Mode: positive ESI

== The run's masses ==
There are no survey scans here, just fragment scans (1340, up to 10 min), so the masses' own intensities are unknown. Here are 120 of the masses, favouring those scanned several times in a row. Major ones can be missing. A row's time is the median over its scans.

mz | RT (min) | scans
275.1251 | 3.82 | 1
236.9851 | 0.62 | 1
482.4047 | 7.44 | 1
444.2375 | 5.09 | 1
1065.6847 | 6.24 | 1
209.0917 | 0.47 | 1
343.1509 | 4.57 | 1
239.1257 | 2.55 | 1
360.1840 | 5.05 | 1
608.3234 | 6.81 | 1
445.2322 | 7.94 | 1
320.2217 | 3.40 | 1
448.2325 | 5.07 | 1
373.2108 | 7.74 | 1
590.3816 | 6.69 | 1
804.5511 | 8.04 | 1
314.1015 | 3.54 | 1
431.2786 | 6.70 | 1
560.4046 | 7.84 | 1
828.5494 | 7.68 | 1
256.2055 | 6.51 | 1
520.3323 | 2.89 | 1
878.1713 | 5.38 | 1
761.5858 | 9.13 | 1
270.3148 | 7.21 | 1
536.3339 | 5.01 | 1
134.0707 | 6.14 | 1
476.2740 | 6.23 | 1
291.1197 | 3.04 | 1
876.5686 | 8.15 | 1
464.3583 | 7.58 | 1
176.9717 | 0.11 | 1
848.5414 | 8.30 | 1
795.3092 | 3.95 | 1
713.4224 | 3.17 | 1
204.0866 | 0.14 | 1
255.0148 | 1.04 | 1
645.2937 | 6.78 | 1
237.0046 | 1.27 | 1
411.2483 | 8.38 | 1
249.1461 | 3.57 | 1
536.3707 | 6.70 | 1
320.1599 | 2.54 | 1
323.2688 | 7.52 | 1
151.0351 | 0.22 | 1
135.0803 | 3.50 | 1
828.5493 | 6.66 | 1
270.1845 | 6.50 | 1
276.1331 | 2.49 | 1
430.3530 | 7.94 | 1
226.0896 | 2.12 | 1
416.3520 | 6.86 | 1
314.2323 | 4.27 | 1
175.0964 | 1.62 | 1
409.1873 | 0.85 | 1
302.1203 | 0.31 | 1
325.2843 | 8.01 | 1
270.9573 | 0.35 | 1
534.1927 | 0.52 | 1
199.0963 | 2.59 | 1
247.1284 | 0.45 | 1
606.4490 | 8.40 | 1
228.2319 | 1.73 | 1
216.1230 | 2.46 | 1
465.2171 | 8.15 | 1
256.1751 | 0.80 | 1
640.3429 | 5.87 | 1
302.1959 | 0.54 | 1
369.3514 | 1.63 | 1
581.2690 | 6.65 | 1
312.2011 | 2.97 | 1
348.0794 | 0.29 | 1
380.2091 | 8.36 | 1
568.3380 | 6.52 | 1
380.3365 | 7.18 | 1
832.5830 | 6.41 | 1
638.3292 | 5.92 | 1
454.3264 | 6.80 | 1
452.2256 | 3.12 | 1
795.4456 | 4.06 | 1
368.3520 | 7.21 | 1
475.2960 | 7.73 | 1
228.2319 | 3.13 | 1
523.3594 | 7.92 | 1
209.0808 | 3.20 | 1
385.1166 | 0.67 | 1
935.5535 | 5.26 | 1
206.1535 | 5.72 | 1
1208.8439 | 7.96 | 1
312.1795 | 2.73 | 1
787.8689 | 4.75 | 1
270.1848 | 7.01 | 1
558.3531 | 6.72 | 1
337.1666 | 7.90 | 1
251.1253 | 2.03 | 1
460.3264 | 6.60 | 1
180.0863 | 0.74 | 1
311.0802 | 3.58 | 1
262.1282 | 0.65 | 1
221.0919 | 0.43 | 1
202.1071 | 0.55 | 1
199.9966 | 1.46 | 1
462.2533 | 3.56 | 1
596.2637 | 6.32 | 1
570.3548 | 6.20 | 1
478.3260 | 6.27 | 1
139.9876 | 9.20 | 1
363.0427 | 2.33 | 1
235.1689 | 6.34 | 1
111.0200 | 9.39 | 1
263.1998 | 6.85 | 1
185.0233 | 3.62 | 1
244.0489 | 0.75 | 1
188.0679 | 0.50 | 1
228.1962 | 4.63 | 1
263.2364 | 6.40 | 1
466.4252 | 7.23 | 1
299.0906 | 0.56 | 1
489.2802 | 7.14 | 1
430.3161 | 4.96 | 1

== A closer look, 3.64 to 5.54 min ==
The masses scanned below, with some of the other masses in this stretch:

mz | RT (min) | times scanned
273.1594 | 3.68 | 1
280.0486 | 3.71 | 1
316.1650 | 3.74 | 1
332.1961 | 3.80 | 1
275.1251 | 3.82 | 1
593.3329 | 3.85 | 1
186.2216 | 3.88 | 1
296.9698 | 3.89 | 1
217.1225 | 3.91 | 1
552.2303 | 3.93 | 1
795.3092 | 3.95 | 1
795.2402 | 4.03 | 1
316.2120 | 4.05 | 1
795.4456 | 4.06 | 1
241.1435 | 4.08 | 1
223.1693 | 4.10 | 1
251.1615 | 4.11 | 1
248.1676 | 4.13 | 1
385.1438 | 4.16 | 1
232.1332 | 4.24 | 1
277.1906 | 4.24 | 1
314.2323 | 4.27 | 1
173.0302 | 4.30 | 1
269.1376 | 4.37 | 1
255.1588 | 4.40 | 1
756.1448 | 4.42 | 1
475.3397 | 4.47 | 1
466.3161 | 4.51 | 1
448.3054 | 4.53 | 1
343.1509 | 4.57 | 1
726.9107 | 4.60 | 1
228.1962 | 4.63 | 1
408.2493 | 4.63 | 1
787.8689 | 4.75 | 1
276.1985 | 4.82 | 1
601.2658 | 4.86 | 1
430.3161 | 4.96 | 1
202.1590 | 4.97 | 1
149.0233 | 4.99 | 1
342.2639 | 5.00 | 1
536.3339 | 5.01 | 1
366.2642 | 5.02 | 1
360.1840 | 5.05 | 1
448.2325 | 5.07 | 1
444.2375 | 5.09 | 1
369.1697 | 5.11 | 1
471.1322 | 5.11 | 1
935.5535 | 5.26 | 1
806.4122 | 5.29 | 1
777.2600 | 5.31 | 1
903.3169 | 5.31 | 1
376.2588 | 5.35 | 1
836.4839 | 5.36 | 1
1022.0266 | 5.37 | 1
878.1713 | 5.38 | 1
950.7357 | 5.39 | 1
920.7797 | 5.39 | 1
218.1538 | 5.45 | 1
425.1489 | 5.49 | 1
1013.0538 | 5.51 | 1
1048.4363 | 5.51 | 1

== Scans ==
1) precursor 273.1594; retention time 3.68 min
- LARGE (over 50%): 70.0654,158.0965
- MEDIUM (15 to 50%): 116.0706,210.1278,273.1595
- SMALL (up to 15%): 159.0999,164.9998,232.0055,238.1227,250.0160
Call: Ion formula probably C16H21N2O2+.
Fragment ions: 273.1595 C16H21N2O2+ (precursor); 238.1227 C16H16NO+ (loss of H2O + NH3); 210.1278 C15H16N+ (loss of CH5NO2); 158.0965 C11H12N+ (loss of C5H9NO2); 116.0706 C5H10NO2+ (loss of C11H11N); 70.0654 C4H8N+

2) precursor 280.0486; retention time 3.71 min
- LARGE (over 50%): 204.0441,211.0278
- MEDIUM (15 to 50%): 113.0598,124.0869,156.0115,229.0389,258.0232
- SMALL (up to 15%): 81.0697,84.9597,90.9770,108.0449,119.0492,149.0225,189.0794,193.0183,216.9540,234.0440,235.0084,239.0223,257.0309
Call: Small ions: 113.0598 C6H9O2+, 108.0449 C6H6NO+, 81.0697 C6H9+.

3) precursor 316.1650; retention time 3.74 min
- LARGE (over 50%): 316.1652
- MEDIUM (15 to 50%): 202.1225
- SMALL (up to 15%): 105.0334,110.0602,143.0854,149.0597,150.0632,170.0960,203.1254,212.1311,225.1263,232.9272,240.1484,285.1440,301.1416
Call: Formula C17H21N3O3 ([M+H]+), rings plus double bonds: 9. No structure assigned.
Fragment ions: 316.1652 C17H22N3O3+ (precursor); 301.1416 C16H19N3O3+•; 240.1484 C15H18N3+ (loss of C2H4O3); 212.1311 C14H16N2+•; 202.1225 C13H16NO+ (loss of C4H6N2O2); 170.0960 C12H12N+ (loss of C5H10N2O3); 149.0597 C9H9O2+ (loss of C8H13N3O); 143.0854 C11H11+ (loss of C6H11N3O3); 110.0602 C6H8NO+; 105.0334 C7H5O+

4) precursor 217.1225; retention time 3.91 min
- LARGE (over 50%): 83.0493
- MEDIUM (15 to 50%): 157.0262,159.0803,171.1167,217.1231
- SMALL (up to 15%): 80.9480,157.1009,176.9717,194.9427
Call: Composition C14H17O2+; not identified further.
Fragment ions: 217.1231 C14H17O2+ (precursor); 171.1167 C13H15+ (loss of CH2O2); 159.0803 C11H11O+ (loss of C3H6O); 157.1009 C12H13+ (loss of C2H4O2); 83.0493 C5H7O+ (loss of C9H10O)

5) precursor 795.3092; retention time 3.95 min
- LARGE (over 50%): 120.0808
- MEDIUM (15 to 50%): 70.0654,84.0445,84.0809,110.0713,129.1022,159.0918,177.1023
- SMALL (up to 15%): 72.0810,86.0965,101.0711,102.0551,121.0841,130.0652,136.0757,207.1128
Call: Small ions: 159.0918 C10H11N2+, 136.0757 C8H10NO+, 130.0652 C9H8N+, 129.1022 C6H13N2O+, 120.0808 C8H10N+, 110.0713 C5H8N3+, 102.0551 C4H8NO2+, 101.0711 C4H9N2O+, 86.0965 C5H12N+, 84.0809 C5H10N+, 84.0445 C4H6NO+, 70.0654 C4H8N+. Commonly read as 159.0918 (tryptophan immonium), 120.0808 (phenylalanine immonium), 110.0713 (histidine immonium), though other structures fit.

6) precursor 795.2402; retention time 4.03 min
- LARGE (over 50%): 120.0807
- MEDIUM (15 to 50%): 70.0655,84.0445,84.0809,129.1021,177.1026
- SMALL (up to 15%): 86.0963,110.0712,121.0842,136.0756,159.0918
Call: Small ions: 159.0918 C10H11N2+, 136.0756 C8H10NO+, 129.1021 C6H13N2O+, 120.0807 C8H10N+, 110.0712 C5H8N3+, 86.0963 C5H12N+, 84.0809 C5H10N+, 84.0445 C4H6NO+, 70.0655 C4H8N+. Commonly read as 120.0807 (phenylalanine immonium), 84.0809 (lysine or pipecolate immonium), 84.0445 (glutamate or glutamine fragment), though other structures fit.

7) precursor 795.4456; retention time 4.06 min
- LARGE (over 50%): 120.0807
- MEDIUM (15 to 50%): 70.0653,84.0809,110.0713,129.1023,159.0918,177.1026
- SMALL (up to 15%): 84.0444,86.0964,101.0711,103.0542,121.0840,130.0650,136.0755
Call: Small ions: 159.0918 C10H11N2+, 136.0755 C8H10NO+, 130.0650 C9H8N+, 129.1023 C6H13N2O+, 120.0807 C8H10N+, 110.0713 C5H8N3+, 86.0964 C5H12N+, 84.0809 C5H10N+, 84.0444 C4H6NO+, 70.0653 C4H8N+. Commonly read as 159.0918 (tryptophan immonium), 120.0807 (phenylalanine immonium), 110.0713 (histidine immonium), though other structures fit.

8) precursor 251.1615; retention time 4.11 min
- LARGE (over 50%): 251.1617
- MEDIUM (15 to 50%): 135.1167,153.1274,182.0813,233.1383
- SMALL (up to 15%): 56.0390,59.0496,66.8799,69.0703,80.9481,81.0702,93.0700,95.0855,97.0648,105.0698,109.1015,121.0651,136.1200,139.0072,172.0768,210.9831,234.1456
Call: Composition C13H24NaO3+; not identified further. This ion alone may not settle the call.
Fragment ions: 251.1617 C13H24NaO3+ (precursor); 153.1274 C10H17O+ (loss of C3H7NaO2); 135.1167 C10H15+; 121.0651 C8H9O+; 109.1015 C8H13+ (loss of C5H11NaO3); 105.0698 C8H9+; 97.0648 C6H9O+ (loss of C7H15NaO2); 95.0855 C7H11+ (loss of C6H13NaO3); 93.0700 C7H9+; 81.0702 C6H9+ (loss of C7H15NaO3); 69.0703 C5H9+ (loss of C8H15NaO3); 59.0496 C3H7O+ (loss of C10H17NaO2)

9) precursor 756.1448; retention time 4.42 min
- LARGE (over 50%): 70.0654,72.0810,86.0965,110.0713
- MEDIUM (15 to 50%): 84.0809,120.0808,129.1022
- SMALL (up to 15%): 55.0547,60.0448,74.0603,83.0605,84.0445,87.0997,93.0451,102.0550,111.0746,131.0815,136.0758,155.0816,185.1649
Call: Small ions: 155.0816 C7H11N2O2+, 136.0758 C8H10NO+, 131.0815 C5H11N2O2+, 129.1022 C6H13N2O+, 120.0808 C8H10N+, 110.0713 C5H8N3+, 102.0550 C4H8NO2+, 86.0965 C5H12N+, 84.0809 C5H10N+, 83.0605 C4H7N2+, 74.0603 C3H8NO+, 72.0810 C4H10N+, 70.0654 C4H8N+, 60.0448 C2H6NO+, 55.0547 C4H7+. Commonly read as 120.0808 (phenylalanine immonium), 110.0713 (histidine immonium), 86.0965 (leucine or isoleucine immonium), though other structures fit. Tentative formulas, best first: C21H35N5O23P+ 0.31.

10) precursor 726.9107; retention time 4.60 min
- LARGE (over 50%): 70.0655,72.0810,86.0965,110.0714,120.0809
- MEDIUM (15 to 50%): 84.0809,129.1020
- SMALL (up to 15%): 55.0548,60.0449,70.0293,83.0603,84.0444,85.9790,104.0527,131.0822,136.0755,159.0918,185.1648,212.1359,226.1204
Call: Small ions: 159.0918 C10H11N2+, 136.0755 C8H10NO+, 129.1020 C6H13N2O+, 120.0809 C8H10N+, 110.0714 C5H8N3+, 86.0965 C5H12N+, 84.0809 C5H10N+, 84.0444 C4H6NO+, 83.0603 C4H7N2+, 72.0810 C4H10N+, 70.0655 C4H8N+, 60.0449 C2H6NO+, 55.0548 C4H7+. Commonly read as 120.0809 (phenylalanine immonium), 110.0714 (histidine immonium), 86.0965 (leucine or isoleucine immonium), though other structures fit.

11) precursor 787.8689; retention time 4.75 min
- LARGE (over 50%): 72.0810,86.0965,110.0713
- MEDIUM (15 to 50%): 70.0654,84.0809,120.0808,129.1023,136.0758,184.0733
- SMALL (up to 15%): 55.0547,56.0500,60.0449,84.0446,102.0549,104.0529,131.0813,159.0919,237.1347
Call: Small ions: 159.0919 C10H11N2+, 136.0758 C8H10NO+, 129.1023 C6H13N2O+, 120.0808 C8H10N+, 110.0713 C5H8N3+, 102.0549 C4H8NO2+, 86.0965 C5H12N+, 84.0809 C5H10N+, 84.0446 C4H6NO+, 72.0810 C4H10N+, 70.0654 C4H8N+, 60.0449 C2H6NO+, 56.0500 C3H6N+, 55.0547 C4H7+. Commonly read as 136.0758 (tyrosine immonium), 120.0808 (phenylalanine immonium), 110.0713 (histidine immonium), though other structures fit.

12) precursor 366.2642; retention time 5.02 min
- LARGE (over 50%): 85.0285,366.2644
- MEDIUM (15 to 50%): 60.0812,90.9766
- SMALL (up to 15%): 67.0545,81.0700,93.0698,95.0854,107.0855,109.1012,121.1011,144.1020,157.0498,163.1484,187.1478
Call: Level 3: CAR 14:3 | C21H35NO4 | [M+H]+.
Fragment ions: 366.2644 C21H36NO4+ (precursor); 187.1478 C14H19+ (loss of C7H17NO4); 163.1484 C12H19+; 157.0498 C7H9O4+; 144.1020 C7H14NO2+; 121.1011 C9H13+; 109.1012 C8H13+; 107.0855 C8H11+; 95.0854 C7H11+; 93.0698 C7H9+; 85.0285 C4H5O2+; 81.0700 C6H9+; 67.0545 C5H7+; 60.0812 C3H10N+

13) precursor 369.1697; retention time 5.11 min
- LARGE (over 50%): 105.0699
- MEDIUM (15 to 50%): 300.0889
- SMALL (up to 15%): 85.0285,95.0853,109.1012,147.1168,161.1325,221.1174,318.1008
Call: Composition C22H25O5+; not identified further.
Possible structures for C22H24O5 [M+H]+ (probability): Cc1ccc(C2OCC3OC4COC(c5ccc(C)cc5)OC4C3O2)cc1 (in silico), p=7%; Cc1ccc(COC2COC3C(OC(=O)c4ccc(C)cc4)COC23)cc1, p=6%; Cc1ccc(C2OCC3OCC4OC(c5ccc(C)cc5)OC4C3O2)cc1 (in silico), p=3%; other, p=84%
Fragment ions: 221.1174 C13H17O3+ (loss of C9H8O2); 161.1325 C12H17+; 147.1168 C11H15+; 109.1012 C8H13+; 105.0699 C8H9+; 95.0853 C7H11+; 85.0285 C4H5O2+

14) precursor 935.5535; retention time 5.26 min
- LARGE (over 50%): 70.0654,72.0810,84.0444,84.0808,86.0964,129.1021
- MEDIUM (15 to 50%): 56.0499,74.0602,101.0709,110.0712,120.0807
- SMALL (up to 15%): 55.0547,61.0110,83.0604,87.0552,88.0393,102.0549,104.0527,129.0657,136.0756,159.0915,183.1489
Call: Small ions: 159.0915 C10H11N2+, 136.0756 C8H10NO+, 129.1021 C6H13N2O+, 129.0657 C5H9N2O2+, 120.0807 C8H10N+, 110.0712 C5H8N3+, 102.0549 C4H8NO2+, 101.0709 C4H9N2O+, 88.0393 C3H6NO2+, 87.0552 C3H7N2O+, 86.0964 C5H12N+, 84.0808 C5H10N+, 84.0444 C4H6NO+, 83.0604 C4H7N2+, 74.0602 C3H8NO+, 72.0810 C4H10N+, 70.0654 C4H8N+, 56.0499 C3H6N+, 55.0547 C4H7+. Commonly read as 120.0807 (phenylalanine immonium), 110.0712 (histidine immonium), 86.0964 (leucine or isoleucine immonium), though other structures fit.

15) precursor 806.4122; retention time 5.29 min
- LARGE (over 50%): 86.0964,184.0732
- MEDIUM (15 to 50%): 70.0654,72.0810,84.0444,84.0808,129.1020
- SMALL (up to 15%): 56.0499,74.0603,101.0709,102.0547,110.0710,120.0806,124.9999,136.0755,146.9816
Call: Small ions: 129.1020 C6H13N2O+, 120.0806 C8H10N+, 110.0710 C5H8N3+, 101.0709 C4H9N2O+, 86.0964 C5H12N+, 84.0808 C5H10N+, 84.0444 C4H6NO+, 74.0603 C3H8NO+, 72.0810 C4H10N+, 70.0654 C4H8N+, 56.0499 C3H6N+. Commonly read as 84.0808 (lysine or pipecolate immonium), 84.0444 (glutamate or glutamine fragment), 70.0654 (proline immonium), though other structures fit.

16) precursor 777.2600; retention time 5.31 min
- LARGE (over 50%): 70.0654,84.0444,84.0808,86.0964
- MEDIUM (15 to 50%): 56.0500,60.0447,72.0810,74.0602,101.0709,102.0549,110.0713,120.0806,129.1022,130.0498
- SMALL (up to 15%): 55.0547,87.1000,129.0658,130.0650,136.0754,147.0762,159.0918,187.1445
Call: Small ions: 159.0918 C10H11N2+, 147.0762 C5H11N2O3+, 136.0754 C8H10NO+, 130.0650 C9H8N+, 130.0498 C5H8NO3+, 129.1022 C6H13N2O+, 129.0658 C5H9N2O2+, 120.0806 C8H10N+, 110.0713 C5H8N3+, 102.0549 C4H8NO2+, 101.0709 C4H9N2O+, 86.0964 C5H12N+, 84.0808 C5H10N+, 84.0444 C4H6NO+, 74.0602 C3H8NO+, 72.0810 C4H10N+, 70.0654 C4H8N+, 60.0447 C2H6NO+, 56.0500 C3H6N+, 55.0547 C4H7+. Commonly read as 120.0806 (phenylalanine immonium), 110.0713 (histidine immonium), 86.0964 (leucine or isoleucine immonium), though other structures fit.

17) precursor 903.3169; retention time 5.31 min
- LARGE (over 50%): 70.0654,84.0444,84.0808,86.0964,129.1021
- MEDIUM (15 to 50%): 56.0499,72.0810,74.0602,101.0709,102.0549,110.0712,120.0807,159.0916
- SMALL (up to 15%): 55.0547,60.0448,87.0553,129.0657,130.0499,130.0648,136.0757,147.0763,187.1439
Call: Small ions: 159.0916 C10H11N2+, 147.0763 C5H11N2O3+, 136.0757 C8H10NO+, 130.0648 C9H8N+, 130.0499 C5H8NO3+, 129.1021 C6H13N2O+, 129.0657 C5H9N2O2+, 120.0807 C8H10N+, 110.0712 C5H8N3+, 102.0549 C4H8NO2+, 101.0709 C4H9N2O+, 87.0553 C3H7N2O+, 86.0964 C5H12N+, 84.0808 C5H10N+, 84.0444 C4H6NO+, 74.0602 C3H8NO+, 72.0810 C4H10N+, 70.0654 C4H8N+, 60.0448 C2H6NO+, 56.0499 C3H6N+, 55.0547 C4H7+. Commonly read as 159.0916 (tryptophan immonium), 120.0807 (phenylalanine immonium), 110.0712 (histidine immonium), though other structures fit.

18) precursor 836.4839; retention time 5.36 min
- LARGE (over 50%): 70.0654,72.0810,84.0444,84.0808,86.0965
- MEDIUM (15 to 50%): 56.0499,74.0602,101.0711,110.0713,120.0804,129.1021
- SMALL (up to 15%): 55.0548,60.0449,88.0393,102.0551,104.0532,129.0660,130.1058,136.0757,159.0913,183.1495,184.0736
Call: Small ions: 159.0913 C10H11N2+, 136.0757 C8H10NO+, 129.1021 C6H13N2O+, 120.0804 C8H10N+, 110.0713 C5H8N3+, 102.0551 C4H8NO2+, 101.0711 C4H9N2O+, 88.0393 C3H6NO2+, 86.0965 C5H12N+, 84.0808 C5H10N+, 84.0444 C4H6NO+, 74.0602 C3H8NO+, 72.0810 C4H10N+, 70.0654 C4H8N+, 56.0499 C3H6N+, 55.0548 C4H7+. Commonly read as 120.0804 (phenylalanine immonium), 110.0713 (histidine immonium), 84.0808 (lysine or pipecolate immonium), though other structures fit.

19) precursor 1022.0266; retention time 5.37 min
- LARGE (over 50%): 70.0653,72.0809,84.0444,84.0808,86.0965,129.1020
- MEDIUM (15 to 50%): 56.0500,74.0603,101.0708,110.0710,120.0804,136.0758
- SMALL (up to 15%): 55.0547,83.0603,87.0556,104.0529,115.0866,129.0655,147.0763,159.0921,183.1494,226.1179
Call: Small ions: 159.0921 C10H11N2+, 147.0763 C5H11N2O3+, 136.0758 C8H10NO+, 129.1020 C6H13N2O+, 129.0655 C5H9N2O2+, 120.0804 C8H10N+, 115.0866 C5H11N2O+, 110.0710 C5H8N3+, 101.0708 C4H9N2O+, 87.0556 C3H7N2O+, 86.0965 C5H12N+, 84.0808 C5H10N+, 84.0444 C4H6NO+, 83.0603 C4H7N2+, 74.0603 C3H8NO+, 72.0809 C4H10N+, 70.0653 C4H8N+, 56.0500 C3H6N+, 55.0547 C4H7+. Commonly read as 136.0758 (tyrosine immonium), 120.0804 (phenylalanine immonium), 110.0710 (histidine immonium), though other structures fit.

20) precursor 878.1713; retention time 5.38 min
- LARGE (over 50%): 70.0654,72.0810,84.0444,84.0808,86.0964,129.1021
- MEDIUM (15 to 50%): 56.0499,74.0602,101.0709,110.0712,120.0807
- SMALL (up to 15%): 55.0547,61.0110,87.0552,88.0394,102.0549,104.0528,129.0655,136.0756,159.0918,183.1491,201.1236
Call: Small ions: 159.0918 C10H11N2+, 136.0756 C8H10NO+, 129.1021 C6H13N2O+, 129.0655 C5H9N2O2+, 120.0807 C8H10N+, 110.0712 C5H8N3+, 102.0549 C4H8NO2+, 101.0709 C4H9N2O+, 88.0394 C3H6NO2+, 87.0552 C3H7N2O+, 86.0964 C5H12N+, 84.0808 C5H10N+, 84.0444 C4H6NO+, 74.0602 C3H8NO+, 72.0810 C4H10N+, 70.0654 C4H8N+, 56.0499 C3H6N+, 55.0547 C4H7+. Commonly read as 120.0807 (phenylalanine immonium), 110.0712 (histidine immonium), 86.0964 (leucine or isoleucine immonium), though other structures fit.

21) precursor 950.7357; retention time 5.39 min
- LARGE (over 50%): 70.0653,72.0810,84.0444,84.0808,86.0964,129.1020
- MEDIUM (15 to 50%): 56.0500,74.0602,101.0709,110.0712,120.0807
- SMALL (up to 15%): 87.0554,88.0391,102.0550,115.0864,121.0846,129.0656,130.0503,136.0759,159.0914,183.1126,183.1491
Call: Small ions: 159.0914 C10H11N2+, 136.0759 C8H10NO+, 129.1020 C6H13N2O+, 120.0807 C8H10N+, 110.0712 C5H8N3+, 102.0550 C4H8NO2+, 101.0709 C4H9N2O+, 88.0391 C3H6NO2+, 87.0554 C3H7N2O+, 86.0964 C5H12N+, 84.0808 C5H10N+, 84.0444 C4H6NO+, 74.0602 C3H8NO+, 72.0810 C4H10N+, 70.0653 C4H8N+, 56.0500 C3H6N+. Commonly read as 120.0807 (phenylalanine immonium), 110.0712 (histidine immonium), 86.0964 (leucine or isoleucine immonium), though other structures fit.

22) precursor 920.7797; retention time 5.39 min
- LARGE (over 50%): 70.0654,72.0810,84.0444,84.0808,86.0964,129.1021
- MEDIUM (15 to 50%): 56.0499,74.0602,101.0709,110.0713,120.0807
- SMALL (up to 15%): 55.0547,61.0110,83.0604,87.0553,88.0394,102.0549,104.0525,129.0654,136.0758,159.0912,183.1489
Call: Small ions: 159.0912 C10H11N2+, 136.0758 C8H10NO+, 129.1021 C6H13N2O+, 129.0654 C5H9N2O2+, 120.0807 C8H10N+, 110.0713 C5H8N3+, 102.0549 C4H8NO2+, 101.0709 C4H9N2O+, 88.0394 C3H6NO2+, 87.0553 C3H7N2O+, 86.0964 C5H12N+, 84.0808 C5H10N+, 84.0444 C4H6NO+, 83.0604 C4H7N2+, 74.0602 C3H8NO+, 72.0810 C4H10N+, 70.0654 C4H8N+, 56.0499 C3H6N+, 55.0547 C4H7+. Commonly read as 120.0807 (phenylalanine immonium), 110.0713 (histidine immonium), 86.0964 (leucine or isoleucine immonium), though other structures fit.

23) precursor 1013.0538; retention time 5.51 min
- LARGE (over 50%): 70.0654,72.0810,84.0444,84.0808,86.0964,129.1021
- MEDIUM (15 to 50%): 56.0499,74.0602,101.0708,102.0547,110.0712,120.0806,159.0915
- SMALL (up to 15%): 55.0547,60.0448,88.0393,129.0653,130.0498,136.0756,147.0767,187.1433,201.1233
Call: Small ions: 159.0915 C10H11N2+, 147.0767 C5H11N2O3+, 136.0756 C8H10NO+, 130.0498 C5H8NO3+, 129.1021 C6H13N2O+, 129.0653 C5H9N2O2+, 120.0806 C8H10N+, 110.0712 C5H8N3+, 102.0547 C4H8NO2+, 101.0708 C4H9N2O+, 86.0964 C5H12N+, 84.0808 C5H10N+, 84.0444 C4H6NO+, 74.0602 C3H8NO+, 72.0810 C4H10N+, 70.0654 C4H8N+, 60.0448 C2H6NO+, 56.0499 C3H6N+, 55.0547 C4H7+. Commonly read as 159.0915 (tryptophan immonium), 120.0806 (phenylalanine immonium), 110.0712 (histidine immonium), though other structures fit.

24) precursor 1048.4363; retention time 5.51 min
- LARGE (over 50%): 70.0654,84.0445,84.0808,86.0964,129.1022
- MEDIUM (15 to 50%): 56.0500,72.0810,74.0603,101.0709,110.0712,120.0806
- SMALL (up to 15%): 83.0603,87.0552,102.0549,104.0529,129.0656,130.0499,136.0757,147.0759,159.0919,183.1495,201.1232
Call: Small ions: 159.0919 C10H11N2+, 147.0759 C5H11N2O3+, 136.0757 C8H10NO+, 129.1022 C6H13N2O+, 129.0656 C5H9N2O2+, 120.0806 C8H10N+, 110.0712 C5H8N3+, 102.0549 C4H8NO2+, 101.0709 C4H9N2O+, 87.0552 C3H7N2O+, 86.0964 C5H12N+, 84.0808 C5H10N+, 84.0445 C4H6NO+, 83.0603 C4H7N2+, 74.0603 C3H8NO+, 72.0810 C4H10N+, 70.0654 C4H8N+, 56.0500 C3H6N+. Commonly read as 120.0806 (phenylalanine immonium), 110.0712 (histidine immonium), 86.0964 (leucine or isoleucine immonium), though other structures fit.

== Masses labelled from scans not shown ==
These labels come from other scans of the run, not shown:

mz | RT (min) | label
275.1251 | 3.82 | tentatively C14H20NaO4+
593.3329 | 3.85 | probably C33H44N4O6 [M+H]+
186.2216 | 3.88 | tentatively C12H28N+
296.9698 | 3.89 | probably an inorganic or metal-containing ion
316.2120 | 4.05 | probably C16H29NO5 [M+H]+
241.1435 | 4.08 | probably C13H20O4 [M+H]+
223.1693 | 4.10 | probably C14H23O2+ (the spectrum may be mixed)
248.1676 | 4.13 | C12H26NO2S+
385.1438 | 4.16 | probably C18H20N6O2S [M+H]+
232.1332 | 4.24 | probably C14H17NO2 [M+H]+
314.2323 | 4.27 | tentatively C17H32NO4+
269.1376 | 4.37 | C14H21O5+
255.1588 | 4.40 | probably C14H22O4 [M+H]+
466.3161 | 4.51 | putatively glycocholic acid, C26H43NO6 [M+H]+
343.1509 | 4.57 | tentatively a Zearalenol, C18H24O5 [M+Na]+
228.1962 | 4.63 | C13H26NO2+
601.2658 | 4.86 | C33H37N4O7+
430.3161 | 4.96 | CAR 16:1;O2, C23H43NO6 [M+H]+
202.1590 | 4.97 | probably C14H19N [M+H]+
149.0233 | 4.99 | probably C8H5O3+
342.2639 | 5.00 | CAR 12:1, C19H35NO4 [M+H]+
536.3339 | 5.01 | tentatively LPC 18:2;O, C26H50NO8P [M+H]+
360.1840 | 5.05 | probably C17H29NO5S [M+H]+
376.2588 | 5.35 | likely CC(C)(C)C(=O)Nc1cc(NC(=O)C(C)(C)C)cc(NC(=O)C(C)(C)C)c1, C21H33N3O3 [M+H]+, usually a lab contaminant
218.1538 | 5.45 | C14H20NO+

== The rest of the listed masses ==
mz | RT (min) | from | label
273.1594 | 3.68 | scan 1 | tentatively C16H21N2O2+
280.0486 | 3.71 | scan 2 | unassigned
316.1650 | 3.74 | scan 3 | probably C17H21N3O3 [M+H]+
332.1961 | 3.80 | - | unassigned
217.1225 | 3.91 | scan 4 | C14H17O2+
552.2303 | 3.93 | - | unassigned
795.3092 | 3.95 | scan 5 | unassigned
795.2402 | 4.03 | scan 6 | unassigned
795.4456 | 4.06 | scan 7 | unassigned
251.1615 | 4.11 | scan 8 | probably C13H24NaO3+
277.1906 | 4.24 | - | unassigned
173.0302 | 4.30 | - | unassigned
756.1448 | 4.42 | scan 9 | unassigned
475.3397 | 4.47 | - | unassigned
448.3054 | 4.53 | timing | probably [M+H-H2O]+ of the molecule that gives 466.3161 (putatively glycocholic acid)
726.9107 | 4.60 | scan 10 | unassigned
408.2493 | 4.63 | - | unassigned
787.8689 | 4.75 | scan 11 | unassigned
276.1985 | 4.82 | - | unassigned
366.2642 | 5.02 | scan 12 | CAR 14:3, C21H35NO4 [M+H]+
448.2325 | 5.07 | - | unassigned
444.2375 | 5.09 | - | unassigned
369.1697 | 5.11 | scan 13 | C22H25O5+
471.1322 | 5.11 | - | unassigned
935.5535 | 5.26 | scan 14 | unassigned
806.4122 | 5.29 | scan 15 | unassigned
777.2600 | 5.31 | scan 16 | unassigned
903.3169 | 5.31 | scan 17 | unassigned
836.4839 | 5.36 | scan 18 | unassigned
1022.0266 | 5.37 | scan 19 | unassigned
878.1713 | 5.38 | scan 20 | unassigned
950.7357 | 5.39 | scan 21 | unassigned
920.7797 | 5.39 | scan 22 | unassigned
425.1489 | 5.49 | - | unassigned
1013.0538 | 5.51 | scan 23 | unassigned
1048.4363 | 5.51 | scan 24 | unassigned

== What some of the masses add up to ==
- At 4.51 min, 2 masses probably come from one molecule, putatively glycocholic acid (C26H43NO6): 466.3161 [M+H]+ and 448.3054 [M+H-H2O]+.